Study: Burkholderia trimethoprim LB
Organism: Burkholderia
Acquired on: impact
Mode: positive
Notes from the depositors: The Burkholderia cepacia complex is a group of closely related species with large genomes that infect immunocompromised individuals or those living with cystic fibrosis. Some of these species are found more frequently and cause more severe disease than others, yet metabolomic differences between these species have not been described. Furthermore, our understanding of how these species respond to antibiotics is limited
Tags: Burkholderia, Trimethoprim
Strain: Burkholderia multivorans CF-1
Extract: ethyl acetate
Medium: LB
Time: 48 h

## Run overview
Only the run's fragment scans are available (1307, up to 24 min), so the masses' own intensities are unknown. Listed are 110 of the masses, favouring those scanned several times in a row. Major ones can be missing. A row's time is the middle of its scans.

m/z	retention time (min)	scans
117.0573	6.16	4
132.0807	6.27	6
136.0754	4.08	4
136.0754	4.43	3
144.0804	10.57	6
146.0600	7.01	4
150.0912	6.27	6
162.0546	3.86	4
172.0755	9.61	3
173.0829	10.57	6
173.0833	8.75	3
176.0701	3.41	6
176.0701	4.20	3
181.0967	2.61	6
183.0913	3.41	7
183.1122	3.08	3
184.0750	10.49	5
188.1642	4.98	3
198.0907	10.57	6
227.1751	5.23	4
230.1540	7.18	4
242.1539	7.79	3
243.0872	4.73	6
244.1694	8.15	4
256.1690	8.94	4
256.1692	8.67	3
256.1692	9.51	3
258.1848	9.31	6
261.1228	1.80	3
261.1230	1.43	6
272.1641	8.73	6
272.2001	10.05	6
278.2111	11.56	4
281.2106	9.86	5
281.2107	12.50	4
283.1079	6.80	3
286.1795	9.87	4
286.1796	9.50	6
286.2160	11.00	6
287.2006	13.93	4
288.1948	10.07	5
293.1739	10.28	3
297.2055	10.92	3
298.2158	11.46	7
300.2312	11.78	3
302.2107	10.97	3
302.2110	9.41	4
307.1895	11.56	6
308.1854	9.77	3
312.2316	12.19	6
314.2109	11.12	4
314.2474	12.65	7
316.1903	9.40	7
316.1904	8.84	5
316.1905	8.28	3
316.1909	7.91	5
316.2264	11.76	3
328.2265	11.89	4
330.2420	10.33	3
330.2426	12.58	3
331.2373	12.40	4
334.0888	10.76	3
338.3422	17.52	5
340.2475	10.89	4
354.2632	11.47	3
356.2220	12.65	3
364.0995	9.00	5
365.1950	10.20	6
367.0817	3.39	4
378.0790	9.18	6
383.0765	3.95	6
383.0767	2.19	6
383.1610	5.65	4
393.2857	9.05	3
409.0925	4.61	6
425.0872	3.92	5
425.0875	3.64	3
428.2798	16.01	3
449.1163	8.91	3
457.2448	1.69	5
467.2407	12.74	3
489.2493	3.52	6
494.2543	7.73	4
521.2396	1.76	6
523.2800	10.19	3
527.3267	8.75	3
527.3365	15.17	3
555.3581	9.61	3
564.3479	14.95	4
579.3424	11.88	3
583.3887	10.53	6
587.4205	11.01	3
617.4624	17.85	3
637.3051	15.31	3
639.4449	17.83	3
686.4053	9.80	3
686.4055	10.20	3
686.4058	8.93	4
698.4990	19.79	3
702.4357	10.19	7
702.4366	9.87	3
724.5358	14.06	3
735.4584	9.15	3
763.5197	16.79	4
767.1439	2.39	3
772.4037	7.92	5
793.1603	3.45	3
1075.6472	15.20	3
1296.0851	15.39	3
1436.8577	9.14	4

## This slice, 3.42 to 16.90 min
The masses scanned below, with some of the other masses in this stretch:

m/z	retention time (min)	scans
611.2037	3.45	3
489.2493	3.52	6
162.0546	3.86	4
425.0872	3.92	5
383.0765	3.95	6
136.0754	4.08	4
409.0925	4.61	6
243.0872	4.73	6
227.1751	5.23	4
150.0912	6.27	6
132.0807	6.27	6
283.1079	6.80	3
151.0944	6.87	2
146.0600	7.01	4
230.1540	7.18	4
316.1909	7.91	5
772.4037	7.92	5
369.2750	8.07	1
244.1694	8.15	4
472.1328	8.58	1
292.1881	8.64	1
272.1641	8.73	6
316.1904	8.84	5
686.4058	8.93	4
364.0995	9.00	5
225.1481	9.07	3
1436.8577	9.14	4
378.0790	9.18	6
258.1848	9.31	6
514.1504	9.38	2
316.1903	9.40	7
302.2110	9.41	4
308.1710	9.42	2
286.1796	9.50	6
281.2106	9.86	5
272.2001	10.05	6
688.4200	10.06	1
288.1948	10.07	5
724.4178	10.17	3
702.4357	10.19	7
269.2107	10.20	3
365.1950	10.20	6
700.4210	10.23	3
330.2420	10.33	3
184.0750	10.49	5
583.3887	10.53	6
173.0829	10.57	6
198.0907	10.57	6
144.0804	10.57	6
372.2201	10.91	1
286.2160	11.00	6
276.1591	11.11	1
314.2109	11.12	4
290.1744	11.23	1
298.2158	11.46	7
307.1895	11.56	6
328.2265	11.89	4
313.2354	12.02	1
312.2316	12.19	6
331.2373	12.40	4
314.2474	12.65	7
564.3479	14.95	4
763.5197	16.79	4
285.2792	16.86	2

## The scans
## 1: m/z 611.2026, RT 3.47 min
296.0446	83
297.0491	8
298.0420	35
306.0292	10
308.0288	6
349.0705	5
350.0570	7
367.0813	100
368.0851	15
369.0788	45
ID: Tentative formulas, best first: C22H35N4O16+, score 0.09. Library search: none.

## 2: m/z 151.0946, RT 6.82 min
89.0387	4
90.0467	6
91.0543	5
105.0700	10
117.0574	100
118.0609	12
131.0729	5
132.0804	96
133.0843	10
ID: Ion C9H12NO+, likely [M+H]+ of C9H11NO; structure open. What was isolated is the M+1 isotope of that ion.

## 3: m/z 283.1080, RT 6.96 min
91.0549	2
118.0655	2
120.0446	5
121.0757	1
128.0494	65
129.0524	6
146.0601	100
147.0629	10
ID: Ion C16H15N2O3+, likely [M+H]+ of C16H14N2O3; structure open.
Peaks: 120.0446 = C7H6NO+ loss of C9H9NO2; 128.0494 = C9H6N+ loss of C7H9NO3; 146.0601 = C9H8NO+ loss of C7H7NO2

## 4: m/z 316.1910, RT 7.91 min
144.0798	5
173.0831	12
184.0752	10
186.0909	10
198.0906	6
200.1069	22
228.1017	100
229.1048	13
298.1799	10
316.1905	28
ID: Ion C19H26NO3+, likely [M+H]+ of C19H25NO3; structure open.
Peaks: 144.0798 = C10H10N+ loss of C9H16O3; 173.0831 = C11H11NO+•; 184.0752 = C12H10NO+ loss of C7H16O2; 186.0909 = C12H12NO+ loss of C7H14O2; 198.0906 = C13H12NO+ loss of C6H14O2; 200.1069 = C13H14NO+ loss of C6H12O2; 228.1017 = C14H14NO2+ loss of C5H12O; 298.1799 = C19H24NO2+ loss of H2O; 316.1905 = precursor

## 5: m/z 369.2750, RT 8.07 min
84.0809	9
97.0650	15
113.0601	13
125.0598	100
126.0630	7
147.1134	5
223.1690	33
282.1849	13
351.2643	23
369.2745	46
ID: Ion C20H37N2O4+, likely [M+H]+ of C20H36N2O4; structure open.
Peaks: 84.0809 = C5H10N+; 97.0650 = C6H9O+; 113.0601 = C6H9O2+; 125.0598 = C7H9O2+; 147.1134 = C6H15N2O2+; 223.1690 = C14H23O2+ loss of C6H14N2O2; 351.2643 = C20H35N2O3+ loss of H2O; 369.2745 = precursor

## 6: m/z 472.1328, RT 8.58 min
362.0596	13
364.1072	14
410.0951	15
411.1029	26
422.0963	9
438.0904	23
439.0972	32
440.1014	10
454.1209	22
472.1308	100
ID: Tentative formulas, best first: C20H21F3N3O7+, score 0.08. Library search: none.

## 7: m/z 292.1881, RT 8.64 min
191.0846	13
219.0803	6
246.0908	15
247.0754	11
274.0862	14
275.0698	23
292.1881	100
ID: Ion formula C15H27NNaO3+; adduct and structure open. This ion alone may not settle the call.

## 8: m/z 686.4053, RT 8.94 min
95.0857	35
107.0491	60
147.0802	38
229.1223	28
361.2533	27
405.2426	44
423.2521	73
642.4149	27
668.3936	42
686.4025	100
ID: Neutral losses: H2O to 668.3936, CO2 to 642.4149. Fragments with one fitting formula: 107.0491 C7H7O+, 95.0857 C7H11+. Tentative formulas, best first: C42H56NO7+, score 0.37. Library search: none.

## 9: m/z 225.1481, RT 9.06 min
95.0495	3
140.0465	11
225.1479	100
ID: Ion C13H21O3+, likely [M+H]+ of C13H20O3; structure open. Class: Pyrans.
Peaks: 95.0495 = C6H7O+ loss of C7H14O2; 140.0465 = C7H8O3+•; 225.1479 = precursor

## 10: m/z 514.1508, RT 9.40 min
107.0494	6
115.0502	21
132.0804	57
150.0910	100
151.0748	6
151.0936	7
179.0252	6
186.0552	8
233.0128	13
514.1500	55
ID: Fragments with one fitting formula: 150.0910 C9H12NO+, 132.0804 C9H10N+, 115.0502 C4H7N2O2+, 107.0494 C7H7O+. No confident formula. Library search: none.

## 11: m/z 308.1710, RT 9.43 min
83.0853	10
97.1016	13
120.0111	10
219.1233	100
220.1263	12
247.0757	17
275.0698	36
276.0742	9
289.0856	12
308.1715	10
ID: Best ion formula, uncertain: C14H30NO2S2+.
Peaks: 83.0853 = C6H11+; 97.1016 = C7H13+; 120.0111 = C3H6NO2S+ loss of C11H24S; 219.1233 = C11H23S2+ loss of C3H7NO2; 308.1715 = precursor

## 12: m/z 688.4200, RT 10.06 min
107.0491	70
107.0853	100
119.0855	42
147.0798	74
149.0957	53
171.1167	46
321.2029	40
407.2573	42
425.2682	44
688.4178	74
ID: Best ion formula, uncertain: C42H58NO7+.
Peaks: 107.0491 = C7H7O+; 107.0853 = C8H11+; 119.0855 = C9H11+; 147.0798 = C10H11O+; 149.0957 = C10H13O+; 171.1167 = C13H15+; 407.2573 = C27H35O3+; 425.2682 = C27H37O4+; 688.4178 = precursor

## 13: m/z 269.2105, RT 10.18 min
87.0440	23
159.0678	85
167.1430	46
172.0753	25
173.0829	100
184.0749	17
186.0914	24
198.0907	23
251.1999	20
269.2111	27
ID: Neutral losses: H2O to 251.1999. Fragments with one fitting formula: 167.1430 C11H19O+, 87.0440 C4H7O2+. No confident formula. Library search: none.

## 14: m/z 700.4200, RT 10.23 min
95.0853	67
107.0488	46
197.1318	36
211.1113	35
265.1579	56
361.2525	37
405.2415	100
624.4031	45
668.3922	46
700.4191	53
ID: Neutral losses: CH4O to 668.3922. Fragments with one fitting formula: 107.0488 C7H7O+, 95.0853 C7H11+. Tentative formulas, best first: C43H58NO7+, score 0.35. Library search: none.

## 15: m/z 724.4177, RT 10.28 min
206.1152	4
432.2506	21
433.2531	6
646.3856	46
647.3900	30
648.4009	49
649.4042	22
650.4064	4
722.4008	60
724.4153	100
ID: Tentative formulas, best first: C43H59NNaO7+, score 0.13. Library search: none.

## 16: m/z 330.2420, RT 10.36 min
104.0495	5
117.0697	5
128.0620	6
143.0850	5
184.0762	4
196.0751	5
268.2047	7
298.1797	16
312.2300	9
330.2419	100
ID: Fragments with one fitting formula: 143.0850 C11H11+, 117.0697 C9H9+, 104.0495 C7H6N+. No confident formula. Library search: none.

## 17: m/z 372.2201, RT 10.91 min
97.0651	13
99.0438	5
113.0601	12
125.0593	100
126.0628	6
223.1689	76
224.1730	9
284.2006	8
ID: Tentative formulas, best first: C19H34NO4S+, score 0.79. If right, neutral C19H33NO4S, [M+H]+. If C19H34NO4S+: peaks explained: 284.2006 C19H26NO+, 223.1689 C14H23O2+, 125.0593 C7H9O2+, 113.0601 C6H9O2+, 99.0438 C5H7O2+, 97.0651 C6H9O+. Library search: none.

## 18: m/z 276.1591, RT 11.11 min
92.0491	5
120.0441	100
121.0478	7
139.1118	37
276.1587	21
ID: Best ion formula, uncertain: C16H22NO3+.
Peaks: 92.0491 = C6H6N+ loss of C10H16O3; 120.0441 = C7H6NO+ loss of C9H16O2; 139.1118 = C9H15O+ loss of C7H7NO2; 276.1587 = precursor

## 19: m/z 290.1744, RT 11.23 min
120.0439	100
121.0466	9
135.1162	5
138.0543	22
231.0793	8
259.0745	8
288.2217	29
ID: Best ion formula, uncertain: C17H24NO3+.
Peaks: 120.0439 = C7H6NO+ loss of C10H18O2; 135.1162 = C10H15+ loss of C7H9NO3; 138.0543 = C7H8NO2+ loss of C10H16O

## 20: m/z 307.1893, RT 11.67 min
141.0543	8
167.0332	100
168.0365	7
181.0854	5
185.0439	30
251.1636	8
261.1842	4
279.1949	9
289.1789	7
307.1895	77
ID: Ion C18H27O4+, likely [M+H]+ of C18H26O4; structure open.
Ranked candidates for C18H26O4 [M+H]+: 0.20 1-(2-hydroxy-5-propanoylfuran-3-yl)-2-methyldec-2-en-1-one, CCCCCCCC=C(C)C(=O)c1cc(C(=O)CC)oc1O; 0.17 Iso-malleicyprol, CCCCCCCC=C(C)C(=O)c1cc(C2(O)CC2)oc1O; 0.63 not listed
Peaks: 141.0543 = C7H9O3+ loss of C11H18O; 167.0332 = C8H7O4+ loss of C10H20; 181.0854 = C10H13O3+ loss of C8H14O; 251.1636 = C15H23O3+ loss of C3H4O; 261.1842 = C17H25O2+ loss of CH2O2; 279.1949 = C17H27O3+ loss of CO; 289.1789 = C18H25O3+ loss of H2O; 307.1895 = precursor

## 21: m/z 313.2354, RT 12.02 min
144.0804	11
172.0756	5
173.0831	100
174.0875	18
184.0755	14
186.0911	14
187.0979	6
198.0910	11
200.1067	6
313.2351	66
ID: Ion C21H30NO+, likely [M+H]+ of C21H29NO; structure open. What was isolated is the M+1 isotope of that ion.

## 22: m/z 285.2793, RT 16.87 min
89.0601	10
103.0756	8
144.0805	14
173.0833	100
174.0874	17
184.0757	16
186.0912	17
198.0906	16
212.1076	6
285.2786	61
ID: Best ion formula, uncertain: C18H37O2+.

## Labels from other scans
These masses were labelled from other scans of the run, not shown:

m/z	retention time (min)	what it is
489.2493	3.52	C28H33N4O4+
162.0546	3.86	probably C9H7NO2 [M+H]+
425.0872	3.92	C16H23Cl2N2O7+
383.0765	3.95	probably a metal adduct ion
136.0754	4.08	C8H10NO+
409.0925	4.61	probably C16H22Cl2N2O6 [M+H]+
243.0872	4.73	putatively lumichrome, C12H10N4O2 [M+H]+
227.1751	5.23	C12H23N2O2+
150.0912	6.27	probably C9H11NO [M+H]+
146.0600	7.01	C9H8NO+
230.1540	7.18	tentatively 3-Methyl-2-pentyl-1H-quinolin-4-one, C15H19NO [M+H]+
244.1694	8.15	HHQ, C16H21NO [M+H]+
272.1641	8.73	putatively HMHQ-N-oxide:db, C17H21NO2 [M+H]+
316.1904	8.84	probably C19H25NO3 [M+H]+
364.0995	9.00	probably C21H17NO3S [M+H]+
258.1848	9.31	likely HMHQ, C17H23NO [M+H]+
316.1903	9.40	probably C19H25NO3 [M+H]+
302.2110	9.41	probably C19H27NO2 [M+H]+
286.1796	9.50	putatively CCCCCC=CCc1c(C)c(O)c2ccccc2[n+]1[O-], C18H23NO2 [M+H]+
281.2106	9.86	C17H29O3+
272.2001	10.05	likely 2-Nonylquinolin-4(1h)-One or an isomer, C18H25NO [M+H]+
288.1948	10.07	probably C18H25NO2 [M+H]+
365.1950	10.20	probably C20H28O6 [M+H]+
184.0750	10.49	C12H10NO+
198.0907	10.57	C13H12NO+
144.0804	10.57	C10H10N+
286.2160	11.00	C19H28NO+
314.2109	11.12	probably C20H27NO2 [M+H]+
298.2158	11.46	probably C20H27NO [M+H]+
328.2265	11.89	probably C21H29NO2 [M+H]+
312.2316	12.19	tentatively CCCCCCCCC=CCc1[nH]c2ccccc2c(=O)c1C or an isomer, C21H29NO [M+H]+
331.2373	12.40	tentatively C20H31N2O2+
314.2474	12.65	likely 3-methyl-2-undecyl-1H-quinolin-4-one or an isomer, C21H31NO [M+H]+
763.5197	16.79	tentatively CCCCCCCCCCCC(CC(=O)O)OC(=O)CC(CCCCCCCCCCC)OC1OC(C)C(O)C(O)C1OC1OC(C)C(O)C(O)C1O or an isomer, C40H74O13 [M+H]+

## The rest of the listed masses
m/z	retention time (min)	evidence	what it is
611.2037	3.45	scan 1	no label
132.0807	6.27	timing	probably [M+H-H2O]+ of the molecule that gives 150.0912 (C9H11NO)
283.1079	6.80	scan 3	probably C16H14N2O3 [M+H]+
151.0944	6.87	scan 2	perhaps an isotope peak of C9H12NO+
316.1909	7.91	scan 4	probably C19H25NO3 [M+H]+
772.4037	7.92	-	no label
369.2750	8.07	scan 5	probably C20H36N2O4 [M+H]+
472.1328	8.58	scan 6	no label
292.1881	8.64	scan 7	probably C15H27NNaO3+
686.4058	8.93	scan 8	no label
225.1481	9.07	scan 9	probably C13H20O3 [M+H]+
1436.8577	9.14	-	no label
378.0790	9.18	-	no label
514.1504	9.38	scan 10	no label
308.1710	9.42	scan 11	tentatively C14H30NO2S2+
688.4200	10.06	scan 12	tentatively C42H58NO7+
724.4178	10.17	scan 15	no label
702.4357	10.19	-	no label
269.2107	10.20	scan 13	no label
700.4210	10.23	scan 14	no label
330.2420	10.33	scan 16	no label
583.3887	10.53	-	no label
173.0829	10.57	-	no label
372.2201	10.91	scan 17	no label
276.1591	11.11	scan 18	tentatively C16H22NO3+
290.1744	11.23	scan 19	tentatively C17H24NO3+
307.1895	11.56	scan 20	probably C18H26O4 [M+H]+
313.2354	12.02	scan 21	perhaps an isotope peak of C21H30NO+
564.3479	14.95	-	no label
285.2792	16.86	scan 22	tentatively C18H37O2+

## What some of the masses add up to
- At 6.27 min, 2 masses probably come from one molecule, C9H11NO: 150.0912 [M+H]+ and 132.0807 [M+H-H2O]+.